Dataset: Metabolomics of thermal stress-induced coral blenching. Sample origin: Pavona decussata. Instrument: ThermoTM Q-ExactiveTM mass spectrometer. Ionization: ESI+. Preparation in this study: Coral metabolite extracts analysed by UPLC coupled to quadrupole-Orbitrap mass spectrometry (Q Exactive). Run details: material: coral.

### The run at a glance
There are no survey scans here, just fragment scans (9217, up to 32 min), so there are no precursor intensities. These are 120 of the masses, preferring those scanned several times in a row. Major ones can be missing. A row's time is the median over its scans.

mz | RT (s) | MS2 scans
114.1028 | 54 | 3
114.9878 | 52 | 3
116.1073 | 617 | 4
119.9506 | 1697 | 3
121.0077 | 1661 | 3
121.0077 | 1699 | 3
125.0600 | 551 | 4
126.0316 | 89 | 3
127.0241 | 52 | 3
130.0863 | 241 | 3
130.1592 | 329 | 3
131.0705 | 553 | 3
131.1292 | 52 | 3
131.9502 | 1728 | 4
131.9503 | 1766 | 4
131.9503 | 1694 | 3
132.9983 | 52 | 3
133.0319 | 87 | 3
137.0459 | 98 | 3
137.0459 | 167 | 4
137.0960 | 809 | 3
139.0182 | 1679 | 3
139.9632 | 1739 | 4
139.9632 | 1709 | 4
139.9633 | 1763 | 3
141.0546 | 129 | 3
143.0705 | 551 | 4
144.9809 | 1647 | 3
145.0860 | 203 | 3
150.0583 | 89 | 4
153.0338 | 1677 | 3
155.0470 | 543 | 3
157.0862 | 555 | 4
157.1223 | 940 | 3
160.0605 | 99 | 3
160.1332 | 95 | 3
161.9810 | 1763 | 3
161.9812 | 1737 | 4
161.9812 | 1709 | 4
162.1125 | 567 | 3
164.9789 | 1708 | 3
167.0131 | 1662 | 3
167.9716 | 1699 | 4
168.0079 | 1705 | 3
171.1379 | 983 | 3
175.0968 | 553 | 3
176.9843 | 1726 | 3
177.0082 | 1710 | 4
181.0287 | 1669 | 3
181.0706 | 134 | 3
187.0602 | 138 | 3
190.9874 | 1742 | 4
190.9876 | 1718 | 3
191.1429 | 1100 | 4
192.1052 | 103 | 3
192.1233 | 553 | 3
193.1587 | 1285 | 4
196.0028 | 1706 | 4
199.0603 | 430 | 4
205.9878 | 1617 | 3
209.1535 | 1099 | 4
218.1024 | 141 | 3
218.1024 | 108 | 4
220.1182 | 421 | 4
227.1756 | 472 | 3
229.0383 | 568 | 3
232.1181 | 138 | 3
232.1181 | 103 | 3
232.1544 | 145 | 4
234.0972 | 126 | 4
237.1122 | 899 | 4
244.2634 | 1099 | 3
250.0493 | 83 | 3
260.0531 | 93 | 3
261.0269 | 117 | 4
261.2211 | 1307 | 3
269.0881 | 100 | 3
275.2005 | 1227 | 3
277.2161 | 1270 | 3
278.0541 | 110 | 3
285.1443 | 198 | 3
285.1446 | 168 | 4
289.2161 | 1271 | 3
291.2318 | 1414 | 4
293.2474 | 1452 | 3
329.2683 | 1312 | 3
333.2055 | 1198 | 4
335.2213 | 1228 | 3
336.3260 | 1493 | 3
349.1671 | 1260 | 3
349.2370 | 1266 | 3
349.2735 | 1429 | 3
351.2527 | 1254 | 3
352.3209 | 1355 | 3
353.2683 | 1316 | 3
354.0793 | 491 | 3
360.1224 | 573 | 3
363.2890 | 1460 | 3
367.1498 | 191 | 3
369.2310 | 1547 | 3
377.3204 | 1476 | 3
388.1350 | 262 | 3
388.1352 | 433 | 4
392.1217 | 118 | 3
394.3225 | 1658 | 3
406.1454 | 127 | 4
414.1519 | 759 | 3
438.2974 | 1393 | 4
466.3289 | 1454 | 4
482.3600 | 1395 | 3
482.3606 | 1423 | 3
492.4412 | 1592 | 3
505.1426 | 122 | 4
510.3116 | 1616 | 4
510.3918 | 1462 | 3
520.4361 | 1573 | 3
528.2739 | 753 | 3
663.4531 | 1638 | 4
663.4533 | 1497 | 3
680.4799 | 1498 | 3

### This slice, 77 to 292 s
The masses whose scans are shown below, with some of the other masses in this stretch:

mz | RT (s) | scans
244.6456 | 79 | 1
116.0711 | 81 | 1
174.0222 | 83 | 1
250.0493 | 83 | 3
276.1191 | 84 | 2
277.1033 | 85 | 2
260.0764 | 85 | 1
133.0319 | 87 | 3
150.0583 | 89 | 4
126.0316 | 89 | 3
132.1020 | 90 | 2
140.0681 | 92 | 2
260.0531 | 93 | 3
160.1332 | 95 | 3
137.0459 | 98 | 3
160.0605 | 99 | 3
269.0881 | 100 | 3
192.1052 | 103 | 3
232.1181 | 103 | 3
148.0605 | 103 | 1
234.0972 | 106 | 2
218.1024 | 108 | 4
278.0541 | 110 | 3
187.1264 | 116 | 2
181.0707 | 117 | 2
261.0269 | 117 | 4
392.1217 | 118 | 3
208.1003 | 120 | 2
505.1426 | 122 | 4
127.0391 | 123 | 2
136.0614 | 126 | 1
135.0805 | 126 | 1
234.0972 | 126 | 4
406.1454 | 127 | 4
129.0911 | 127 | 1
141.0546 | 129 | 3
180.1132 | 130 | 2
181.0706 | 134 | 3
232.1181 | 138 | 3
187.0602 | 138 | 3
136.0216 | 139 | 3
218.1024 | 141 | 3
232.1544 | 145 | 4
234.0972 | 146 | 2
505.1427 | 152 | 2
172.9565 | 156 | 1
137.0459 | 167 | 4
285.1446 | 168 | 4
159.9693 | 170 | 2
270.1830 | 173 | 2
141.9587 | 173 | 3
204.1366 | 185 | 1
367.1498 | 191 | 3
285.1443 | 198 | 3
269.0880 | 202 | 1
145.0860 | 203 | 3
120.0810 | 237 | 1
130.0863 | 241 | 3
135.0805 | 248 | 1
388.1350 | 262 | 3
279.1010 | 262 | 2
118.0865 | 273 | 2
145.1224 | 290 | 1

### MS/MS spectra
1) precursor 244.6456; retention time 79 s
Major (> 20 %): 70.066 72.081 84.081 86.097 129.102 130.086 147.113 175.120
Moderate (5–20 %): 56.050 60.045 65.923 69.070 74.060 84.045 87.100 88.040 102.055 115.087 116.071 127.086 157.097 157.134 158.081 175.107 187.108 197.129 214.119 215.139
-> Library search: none. No formula scored well.

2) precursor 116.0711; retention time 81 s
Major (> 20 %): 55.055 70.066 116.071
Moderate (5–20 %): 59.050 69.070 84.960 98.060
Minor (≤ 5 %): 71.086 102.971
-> Likely formula C5H9NO2 ([M+H]+, ion C5H10NO2+).
Ranked candidates for C5H9NO2 [M+H]+: 0.23 Proline, O=C(O)C1CCCN1; 0.06 4-iminopentanoic acid, CC(=N)CCC(=O)O; 0.71 not listed
Peak formulas, by exact mass: 116.071 = precursor; 98.060 = C5H8NO+ (loss of H2O); 70.066 = C4H8N+ (loss of CH2O2); 59.050 = C3H7O+ (loss of C2H3NO); 55.055 = C4H7+ (loss of CH3NO2)

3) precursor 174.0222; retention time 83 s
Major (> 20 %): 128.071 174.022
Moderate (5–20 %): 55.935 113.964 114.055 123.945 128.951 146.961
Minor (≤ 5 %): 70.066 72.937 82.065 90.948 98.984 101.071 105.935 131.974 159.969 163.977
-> Likely inorganic or metal-containing ion.

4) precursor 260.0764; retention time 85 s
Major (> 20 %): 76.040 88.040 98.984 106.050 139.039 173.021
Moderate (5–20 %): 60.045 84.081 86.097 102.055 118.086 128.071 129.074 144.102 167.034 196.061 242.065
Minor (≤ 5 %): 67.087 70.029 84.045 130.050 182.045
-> Ion formula probably C10H14NO7+.
Peak formulas, by exact mass: 242.065 = C10H12NO6+ (loss of H2O); 196.061 = C9H10NO4+ (loss of CH2O2 + H2O); 167.034 = C8H7O4+ (loss of C2H7NO3); 144.102 = C7H14NO2+ (loss of C3O5); 139.039 = C7H7O3+ (loss of C3H7NO4); 130.050 = C5H8NO3+ (loss of C5H6O4); 128.071 = C6H10NO2+ (loss of C4H4O5); 106.050 = C3H8NO3+ (loss of C7H6O4); 102.055 = C4H8NO2+ (loss of C6H6O5); 88.040 = C3H6NO2+ (loss of C7H8O5); 84.081 = C5H10N+ (loss of C5H4O7); 84.045 = C4H6NO+ (loss of C6H8O6); 76.040 = C2H6NO2+ (loss of C8H8O5); 70.029 = C3H4NO+ (loss of C7H10O6); 60.045 = C2H6NO+

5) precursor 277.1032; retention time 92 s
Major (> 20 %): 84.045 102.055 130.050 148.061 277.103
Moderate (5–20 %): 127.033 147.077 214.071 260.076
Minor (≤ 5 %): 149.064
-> [M+H]+, C10H16N2O7, NC(CCC(=O)NC(CCC(=O)O)C(=O)O)C(=O)O, .gamma.-Glutamyl-L-glutamic Acid [level 2].
Peak formulas, by exact mass: 277.103 = precursor; 260.076 = C10H14NO7+ (loss of NH3); 214.071 = C9H12NO5+ (loss of CH5NO2); 148.061 = C5H10NO4+ (*NC(CCC(=O)O)C(=O)O); 147.077 = C5H11N2O3+ (*NC(=O)CCC(N)C(=O)O); 130.050 = C5H8NO3+ (*C(=O)CCC(N)C(=O)O); 102.055 = C4H8NO2+ (*CCC(N)C(=O)O); 84.045 = C4H6NO+ (loss of C6H11NO6)

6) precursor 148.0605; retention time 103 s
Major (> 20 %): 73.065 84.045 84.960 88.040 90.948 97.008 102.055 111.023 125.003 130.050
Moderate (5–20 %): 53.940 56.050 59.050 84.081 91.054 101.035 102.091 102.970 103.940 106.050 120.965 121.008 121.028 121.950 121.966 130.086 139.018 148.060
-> Likely formula C5H9NO4 ([M+H]+, ion C5H10NO4+).

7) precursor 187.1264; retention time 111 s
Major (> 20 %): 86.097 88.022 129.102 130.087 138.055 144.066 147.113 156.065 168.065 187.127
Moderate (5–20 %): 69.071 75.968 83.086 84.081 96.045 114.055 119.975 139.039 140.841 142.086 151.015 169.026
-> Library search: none. No formula scored well. By mass alone: 86.097 C5H12N+, 84.081 C5H10N+, 83.086 C6H11+, 69.071 C5H9+. Commonly read as 86.097 (leucine or isoleucine immonium), though other structures fit.

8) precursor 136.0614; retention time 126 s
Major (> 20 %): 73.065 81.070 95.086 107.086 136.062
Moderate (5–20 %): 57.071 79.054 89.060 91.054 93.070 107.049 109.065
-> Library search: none. No formula scored well. By mass alone: 107.049 C7H7O+, 91.054 C7H7+, 89.060 C4H9O2+, 79.054 C6H7+, 73.065 C4H9O+. Commonly read as 91.054 (benzyl or tropylium), though other structures fit.

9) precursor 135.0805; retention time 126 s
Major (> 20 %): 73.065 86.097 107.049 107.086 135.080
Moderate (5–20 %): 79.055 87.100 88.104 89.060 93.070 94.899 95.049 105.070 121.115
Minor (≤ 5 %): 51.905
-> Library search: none. No formula scored well. Neutral losses: CO to 107.086, C2H4 to 107.049, C2H2O to 93.070. By mass alone: 107.086 C8H11+, 107.049 C7H7O+, 105.070 C8H9+, 95.049 C6H7O+, 93.070 C7H9+, 86.097 C5H12N+, 79.055 C6H7+. Commonly read as 86.097 (leucine or isoleucine immonium), though other structures fit.

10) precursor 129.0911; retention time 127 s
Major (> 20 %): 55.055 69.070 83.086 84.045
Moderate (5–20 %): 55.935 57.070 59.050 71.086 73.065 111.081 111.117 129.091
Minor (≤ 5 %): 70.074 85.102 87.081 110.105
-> Likely formula C7H12O2 ([M+H]+, ion C7H13O2+).
Peak formulas, by exact mass: 129.091 = precursor; 111.081 = C7H11O+ (loss of H2O); 85.102 = C6H13+ (loss of CO2); 83.086 = C6H11+ (loss of CH2O2); 73.065 = C4H9O+ (loss of C3H4O); 71.086 = C5H11+ (loss of C2H2O2); 69.070 = C5H9+ (loss of C2H4O2); 59.050 = C3H7O+ (loss of C4H6O); 57.070 = C4H9+ (loss of C3H4O2); 55.055 = C4H7+ (loss of C3H6O2)

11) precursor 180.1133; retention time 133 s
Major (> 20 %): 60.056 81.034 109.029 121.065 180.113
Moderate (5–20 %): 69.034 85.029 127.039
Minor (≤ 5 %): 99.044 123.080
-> Likely formula C9H13N3O ([M+H]+, ion C9H14N3O+).
Peak formulas, by exact mass: 180.113 = precursor; 123.080 = C8H11O+ (loss of CH3N3); 121.065 = C8H9O+ (loss of CH5N3); 81.034 = C5H5O+ (loss of C4H9N3); 69.034 = C4H5O+ (loss of C5H9N3)

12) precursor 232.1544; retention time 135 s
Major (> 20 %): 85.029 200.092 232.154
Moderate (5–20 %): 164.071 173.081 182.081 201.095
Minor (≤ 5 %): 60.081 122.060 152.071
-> Composition C11H22NO4+; not identified further. Much of the strong signal is not assigned to this ion.

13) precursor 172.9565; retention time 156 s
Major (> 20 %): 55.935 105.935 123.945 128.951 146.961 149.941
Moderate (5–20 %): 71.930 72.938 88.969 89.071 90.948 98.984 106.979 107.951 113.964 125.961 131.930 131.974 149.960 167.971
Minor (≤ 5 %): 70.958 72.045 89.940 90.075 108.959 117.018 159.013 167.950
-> Likely inorganic or metal-containing ion.

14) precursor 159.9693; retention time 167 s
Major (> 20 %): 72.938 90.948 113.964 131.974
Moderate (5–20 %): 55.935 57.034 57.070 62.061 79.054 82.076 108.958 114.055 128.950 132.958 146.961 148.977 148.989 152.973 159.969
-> Likely inorganic or metal-containing ion.

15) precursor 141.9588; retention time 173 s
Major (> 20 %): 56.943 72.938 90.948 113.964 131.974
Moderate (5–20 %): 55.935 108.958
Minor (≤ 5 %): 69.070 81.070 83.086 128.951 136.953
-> Likely inorganic or metal-containing ion.

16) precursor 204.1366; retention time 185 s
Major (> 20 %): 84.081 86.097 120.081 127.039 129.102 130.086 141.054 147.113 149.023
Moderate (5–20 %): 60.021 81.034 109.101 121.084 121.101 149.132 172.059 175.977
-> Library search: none. No formula scored well. By mass alone: 121.101 C9H13+, 120.081 C8H10N+, 109.101 C8H13+, 86.097 C5H12N+, 84.081 C5H10N+, 81.034 C5H5O+. Commonly read as 120.081 (phenylalanine immonium), 86.097 (leucine or isoleucine immonium), 84.081 (lysine or pipecolate immonium), though other structures fit.

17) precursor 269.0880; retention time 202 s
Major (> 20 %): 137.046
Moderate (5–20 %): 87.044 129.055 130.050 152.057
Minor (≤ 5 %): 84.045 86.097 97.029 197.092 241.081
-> Likely formula C10H12N4O5 ([M+H]+, ion C10H13N4O5+).
Ranked candidates for C10H12N4O5 [M+H]+: 0.33 Allopurinol riboside, OCC1OC(n2ncc3c(O)ncnc32)C(O)C1O; 0.07 Inosine, O=c1nc[nH]c2c1ncn2C1OC(CO)C(O)C1O; 0.60 not listed
Peak formulas, by exact mass: 137.046 = C5H5N4O+ (loss of C5H8O4); 130.050 = C5H8NO3+ (loss of C5H5N3O2); 129.055 = C6H9O3+ (loss of C4H4N4O2); 87.044 = C4H7O2+ (loss of C6H6N4O3); 84.045 = C4H6NO+ (loss of C6H7N3O4)

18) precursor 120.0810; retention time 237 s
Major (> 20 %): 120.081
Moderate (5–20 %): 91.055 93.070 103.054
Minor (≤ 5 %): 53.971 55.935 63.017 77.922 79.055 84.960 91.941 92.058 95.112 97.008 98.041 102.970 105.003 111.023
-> Composition C8H10N+; not identified further. This scan alone may not settle the call.
Peak formulas, by exact mass: 120.081 = precursor; 103.054 = C8H7+ (loss of NH3); 93.070 = C7H9+ (loss of HCN); 91.055 = C7H7+ (loss of CH3N); 79.055 = C6H7+ (loss of C2H3N)

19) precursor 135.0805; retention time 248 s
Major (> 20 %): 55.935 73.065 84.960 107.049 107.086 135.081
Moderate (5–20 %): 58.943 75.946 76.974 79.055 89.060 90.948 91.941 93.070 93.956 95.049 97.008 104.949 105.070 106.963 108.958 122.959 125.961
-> Composition C9H11O+; not identified further.

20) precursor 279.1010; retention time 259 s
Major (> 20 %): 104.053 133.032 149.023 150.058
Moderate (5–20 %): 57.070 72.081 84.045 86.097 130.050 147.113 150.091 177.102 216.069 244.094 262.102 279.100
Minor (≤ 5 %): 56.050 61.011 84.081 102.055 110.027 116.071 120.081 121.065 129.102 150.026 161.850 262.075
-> [M+H]+ of C10H18N2O5S; best candidate, uncertain: gamma-Glutamylmethionine, CSCCC(NC(=O)CCC(N)C(=O)O)C(=O)O. Likely class: Carboxylic acids and derivatives.
Ranked candidates for C10H18N2O5S [M+H]+: 0.52 gamma-Glutamylmethionine, CSCCC(NC(=O)CCC(N)C(=O)O)C(=O)O; 0.48 not listed
Peak formulas, by exact mass: 279.100 = precursor; 262.075 = C10H16NO5S+ (loss of NH3); 216.069 = C9H14NO3S+ (loss of CH5NO2); 177.102 = C10H13N2O+; 150.091 = C9H12NO+; 150.058 = C5H12NO2S+ (loss of C5H7NO3); 149.023 = C8H5O3+; 147.113 = C6H15N2O2+ (loss of C4H4O3S); 133.032 = C5H9O2S+ (loss of C5H10N2O3); 130.050 = C5H8NO3+ (loss of C5H11NO2S); 129.102 = C6H13N2O+ (loss of C4H6O4S); 120.081 = C8H10N+; 110.027 = C2H8NO2S+ (loss of C8H11NO3); 104.053 = C4H10NS+ (loss of C6H9NO5); 102.055 = C4H8NO2+ (loss of C6H11NO3S); 86.097 = C5H12N+ (loss of C5H7NO5S); 84.081 = C5H10N+ (loss of C5H9NO5S); 84.045 = C4H6NO+ (loss of C6H13NO4S); 72.081 = C4H10N+; 57.070 = C4H9+; 56.050 = C3H6N+

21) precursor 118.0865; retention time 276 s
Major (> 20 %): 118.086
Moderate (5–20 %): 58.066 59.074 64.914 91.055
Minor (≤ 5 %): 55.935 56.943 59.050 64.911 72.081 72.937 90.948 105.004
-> Composition C5H12NO2+; not identified further.

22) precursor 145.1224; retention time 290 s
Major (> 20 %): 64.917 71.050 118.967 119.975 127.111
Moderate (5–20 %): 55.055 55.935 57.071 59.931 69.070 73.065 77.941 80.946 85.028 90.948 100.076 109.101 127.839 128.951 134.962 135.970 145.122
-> Likely formula C8H16O2 ([M+H]+, ion C8H17O2+). Much of the strong signal is not assigned to this ion.

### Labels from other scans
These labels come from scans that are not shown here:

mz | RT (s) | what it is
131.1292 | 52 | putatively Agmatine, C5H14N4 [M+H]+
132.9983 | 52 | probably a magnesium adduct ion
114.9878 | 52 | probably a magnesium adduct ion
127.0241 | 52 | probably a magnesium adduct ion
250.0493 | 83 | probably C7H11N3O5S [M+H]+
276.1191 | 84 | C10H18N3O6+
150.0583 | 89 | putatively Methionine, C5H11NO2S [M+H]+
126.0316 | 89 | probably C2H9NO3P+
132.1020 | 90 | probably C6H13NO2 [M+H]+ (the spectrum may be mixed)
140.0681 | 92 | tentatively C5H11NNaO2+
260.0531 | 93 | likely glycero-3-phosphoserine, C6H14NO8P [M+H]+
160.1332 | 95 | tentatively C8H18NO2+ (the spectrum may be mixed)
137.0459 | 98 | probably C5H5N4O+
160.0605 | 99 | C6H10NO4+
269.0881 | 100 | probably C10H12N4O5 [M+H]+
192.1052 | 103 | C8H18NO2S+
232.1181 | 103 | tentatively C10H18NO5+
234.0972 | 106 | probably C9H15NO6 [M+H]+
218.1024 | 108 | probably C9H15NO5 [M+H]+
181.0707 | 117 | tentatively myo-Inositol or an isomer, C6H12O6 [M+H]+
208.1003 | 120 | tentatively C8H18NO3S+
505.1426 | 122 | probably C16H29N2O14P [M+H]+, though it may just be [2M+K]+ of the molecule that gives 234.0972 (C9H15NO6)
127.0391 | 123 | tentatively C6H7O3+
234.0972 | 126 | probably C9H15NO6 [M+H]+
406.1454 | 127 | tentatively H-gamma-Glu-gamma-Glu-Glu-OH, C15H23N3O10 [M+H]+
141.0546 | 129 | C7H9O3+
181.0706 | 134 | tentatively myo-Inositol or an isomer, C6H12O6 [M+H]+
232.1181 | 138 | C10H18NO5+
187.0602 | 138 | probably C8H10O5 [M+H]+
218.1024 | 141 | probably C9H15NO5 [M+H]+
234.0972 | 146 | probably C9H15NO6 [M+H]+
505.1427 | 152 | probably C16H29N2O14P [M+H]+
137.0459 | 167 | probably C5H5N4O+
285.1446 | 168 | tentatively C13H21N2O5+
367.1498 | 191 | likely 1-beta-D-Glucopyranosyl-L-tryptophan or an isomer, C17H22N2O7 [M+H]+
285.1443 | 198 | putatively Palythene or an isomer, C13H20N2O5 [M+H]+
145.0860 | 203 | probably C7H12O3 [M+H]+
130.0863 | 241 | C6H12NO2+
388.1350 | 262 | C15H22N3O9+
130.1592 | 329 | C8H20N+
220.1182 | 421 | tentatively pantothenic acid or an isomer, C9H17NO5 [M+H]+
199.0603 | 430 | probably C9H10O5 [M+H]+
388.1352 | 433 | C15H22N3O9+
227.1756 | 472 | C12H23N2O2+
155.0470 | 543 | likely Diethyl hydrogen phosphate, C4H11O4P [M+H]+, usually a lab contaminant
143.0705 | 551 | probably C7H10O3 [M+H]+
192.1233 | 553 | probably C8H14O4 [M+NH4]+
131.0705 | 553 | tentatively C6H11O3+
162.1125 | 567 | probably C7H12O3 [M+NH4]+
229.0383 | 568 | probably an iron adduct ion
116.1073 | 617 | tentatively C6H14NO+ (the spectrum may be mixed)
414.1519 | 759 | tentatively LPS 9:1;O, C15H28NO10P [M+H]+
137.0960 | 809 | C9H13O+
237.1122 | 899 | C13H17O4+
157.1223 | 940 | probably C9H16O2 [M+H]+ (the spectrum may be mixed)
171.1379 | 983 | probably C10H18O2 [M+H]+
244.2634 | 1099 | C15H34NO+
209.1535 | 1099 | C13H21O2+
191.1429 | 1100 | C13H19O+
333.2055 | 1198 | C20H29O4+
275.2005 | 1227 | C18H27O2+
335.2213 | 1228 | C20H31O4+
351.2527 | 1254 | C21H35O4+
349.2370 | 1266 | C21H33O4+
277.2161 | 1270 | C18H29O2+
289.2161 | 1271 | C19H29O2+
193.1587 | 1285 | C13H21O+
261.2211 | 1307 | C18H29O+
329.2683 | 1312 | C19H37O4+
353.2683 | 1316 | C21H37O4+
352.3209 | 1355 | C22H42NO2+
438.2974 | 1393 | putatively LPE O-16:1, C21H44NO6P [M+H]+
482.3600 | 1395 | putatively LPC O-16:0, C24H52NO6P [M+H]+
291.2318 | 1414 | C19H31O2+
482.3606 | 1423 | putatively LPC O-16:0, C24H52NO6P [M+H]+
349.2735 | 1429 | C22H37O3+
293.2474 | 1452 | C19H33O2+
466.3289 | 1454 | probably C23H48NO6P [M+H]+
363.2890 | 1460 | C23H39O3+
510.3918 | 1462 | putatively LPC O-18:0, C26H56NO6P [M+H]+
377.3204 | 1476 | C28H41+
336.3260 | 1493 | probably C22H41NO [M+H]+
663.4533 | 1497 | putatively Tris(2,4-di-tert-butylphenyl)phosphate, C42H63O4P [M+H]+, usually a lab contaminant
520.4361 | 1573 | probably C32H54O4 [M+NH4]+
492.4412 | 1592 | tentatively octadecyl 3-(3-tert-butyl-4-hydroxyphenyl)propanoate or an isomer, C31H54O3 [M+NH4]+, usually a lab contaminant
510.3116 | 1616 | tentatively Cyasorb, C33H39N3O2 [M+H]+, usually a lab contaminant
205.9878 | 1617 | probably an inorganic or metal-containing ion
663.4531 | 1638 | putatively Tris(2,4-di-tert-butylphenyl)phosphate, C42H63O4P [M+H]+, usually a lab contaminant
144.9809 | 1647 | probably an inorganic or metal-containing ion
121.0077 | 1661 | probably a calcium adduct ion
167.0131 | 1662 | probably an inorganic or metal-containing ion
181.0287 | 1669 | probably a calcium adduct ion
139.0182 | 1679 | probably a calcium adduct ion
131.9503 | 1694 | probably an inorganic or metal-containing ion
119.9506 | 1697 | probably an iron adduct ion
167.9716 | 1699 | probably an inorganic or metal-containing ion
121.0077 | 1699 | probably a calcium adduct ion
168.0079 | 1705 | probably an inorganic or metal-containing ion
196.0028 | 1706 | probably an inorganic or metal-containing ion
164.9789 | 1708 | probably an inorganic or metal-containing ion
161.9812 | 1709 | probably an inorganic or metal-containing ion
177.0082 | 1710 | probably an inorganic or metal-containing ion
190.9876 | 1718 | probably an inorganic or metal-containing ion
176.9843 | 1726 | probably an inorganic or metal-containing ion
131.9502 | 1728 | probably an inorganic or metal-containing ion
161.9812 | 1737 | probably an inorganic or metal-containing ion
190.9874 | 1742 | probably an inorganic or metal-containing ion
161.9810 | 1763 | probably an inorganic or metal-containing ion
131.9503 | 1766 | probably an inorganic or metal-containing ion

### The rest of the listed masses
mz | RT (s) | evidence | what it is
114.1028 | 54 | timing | probably [M+H-NH3]+ of the molecule that gives 131.1292 (putatively Agmatine)
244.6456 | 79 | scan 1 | unknown
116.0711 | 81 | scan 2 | probably C5H9NO2 [M+H]+
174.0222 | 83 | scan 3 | probably an inorganic or metal-containing ion
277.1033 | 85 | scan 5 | putatively .gamma.-Glutamyl-L-glutamic Acid, C10H16N2O7 [M+H]+
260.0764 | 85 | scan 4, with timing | probably [M+H-NH3]+ of the molecule that gives 277.1033 (putatively .gamma.-Glutamyl-L-glutamic Acid)
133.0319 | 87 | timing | probably [M+H-NH3]+ of the molecule that gives 150.0583 (putatively Methionine)
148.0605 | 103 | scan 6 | probably C5H9NO4 [M+H]+
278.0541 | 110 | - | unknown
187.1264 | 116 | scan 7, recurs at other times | unknown (perhaps background, or a peak's tail)
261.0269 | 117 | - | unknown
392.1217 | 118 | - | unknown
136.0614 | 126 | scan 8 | unknown
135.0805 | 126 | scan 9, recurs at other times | unknown (perhaps background, or a peak's tail)
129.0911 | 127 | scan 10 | probably C7H12O2 [M+H]+
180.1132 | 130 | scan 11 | probably C9H13N3O [M+H]+
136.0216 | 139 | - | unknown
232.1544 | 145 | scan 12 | probably C11H22NO4+ (the spectrum may be mixed)
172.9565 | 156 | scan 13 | probably an inorganic or metal-containing ion
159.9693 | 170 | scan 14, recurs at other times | probably an inorganic or metal-containing ion (perhaps background, or a peak's tail)
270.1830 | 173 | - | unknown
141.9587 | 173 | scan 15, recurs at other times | probably an inorganic or metal-containing ion (perhaps background, or a peak's tail)
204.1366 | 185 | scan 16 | unknown
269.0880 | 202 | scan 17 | probably C10H12N4O5 [M+H]+
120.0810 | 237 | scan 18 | probably C8H10N+
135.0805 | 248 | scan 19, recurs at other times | probably C9H11O+ (perhaps background, or a peak's tail)
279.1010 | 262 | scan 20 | tentatively gamma-Glutamylmethionine, C10H18N2O5S [M+H]+
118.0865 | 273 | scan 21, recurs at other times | probably C5H12NO2+ (perhaps background, or a peak's tail)
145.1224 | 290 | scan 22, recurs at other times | probably C8H16O2 [M+H]+ (the spectrum may be mixed) (perhaps background, or a peak's tail)
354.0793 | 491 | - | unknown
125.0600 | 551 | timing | probably [M+H-H2O]+ of the molecule that gives 143.0705 (C7H10O3)
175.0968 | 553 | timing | probably [M+H]+ of the molecule that gives 192.1233 (C8H14O4)
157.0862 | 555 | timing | probably [M+H-H2O]+ of the molecule that gives 192.1233 (C8H14O4)
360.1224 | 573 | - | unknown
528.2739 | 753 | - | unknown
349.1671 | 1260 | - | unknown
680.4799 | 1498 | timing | probably [M+NH4]+ of the molecule that gives 663.4533 (putatively Tris(2,4-di-tert-butylphenyl)phosphate), usually a lab contaminant
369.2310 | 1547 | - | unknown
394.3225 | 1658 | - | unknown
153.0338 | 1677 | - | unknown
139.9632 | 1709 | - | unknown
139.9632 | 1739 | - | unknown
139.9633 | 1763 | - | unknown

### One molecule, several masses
- At 52 s, 2 masses probably come from one molecule, putatively Agmatine (C5H14N4): 131.1292 [M+H]+ and 114.1028 [M+H-NH3]+.
- At 85 s, 2 masses probably come from one molecule, putatively .gamma.-Glutamyl-L-glutamic Acid (C10H16N2O7): 277.1033 [M+H]+ and 260.0764 [M+H-NH3]+.
- At 89 s, 2 masses probably come from one molecule, putatively Methionine (C5H11NO2S): 150.0583 [M+H]+ and 133.0319 [M+H-NH3]+.
- At 551 s, 2 masses probably come from one molecule, C7H10O3: 143.0705 [M+H]+ and 125.0600 [M+H-H2O]+.
- At 553 s, 3 masses probably come from one molecule, C8H14O4: 192.1233 [M+NH4]+, 175.0968 [M+H]+ and 157.0862 [M+H-H2O]+.
- At 1497 s, 2 masses probably come from one molecule, putatively Tris(2,4-di-tert-butylphenyl)phosphate (C42H63O4P), usually a lab contaminant: 663.4533 [M+H]+ and 680.4799 [M+NH4]+.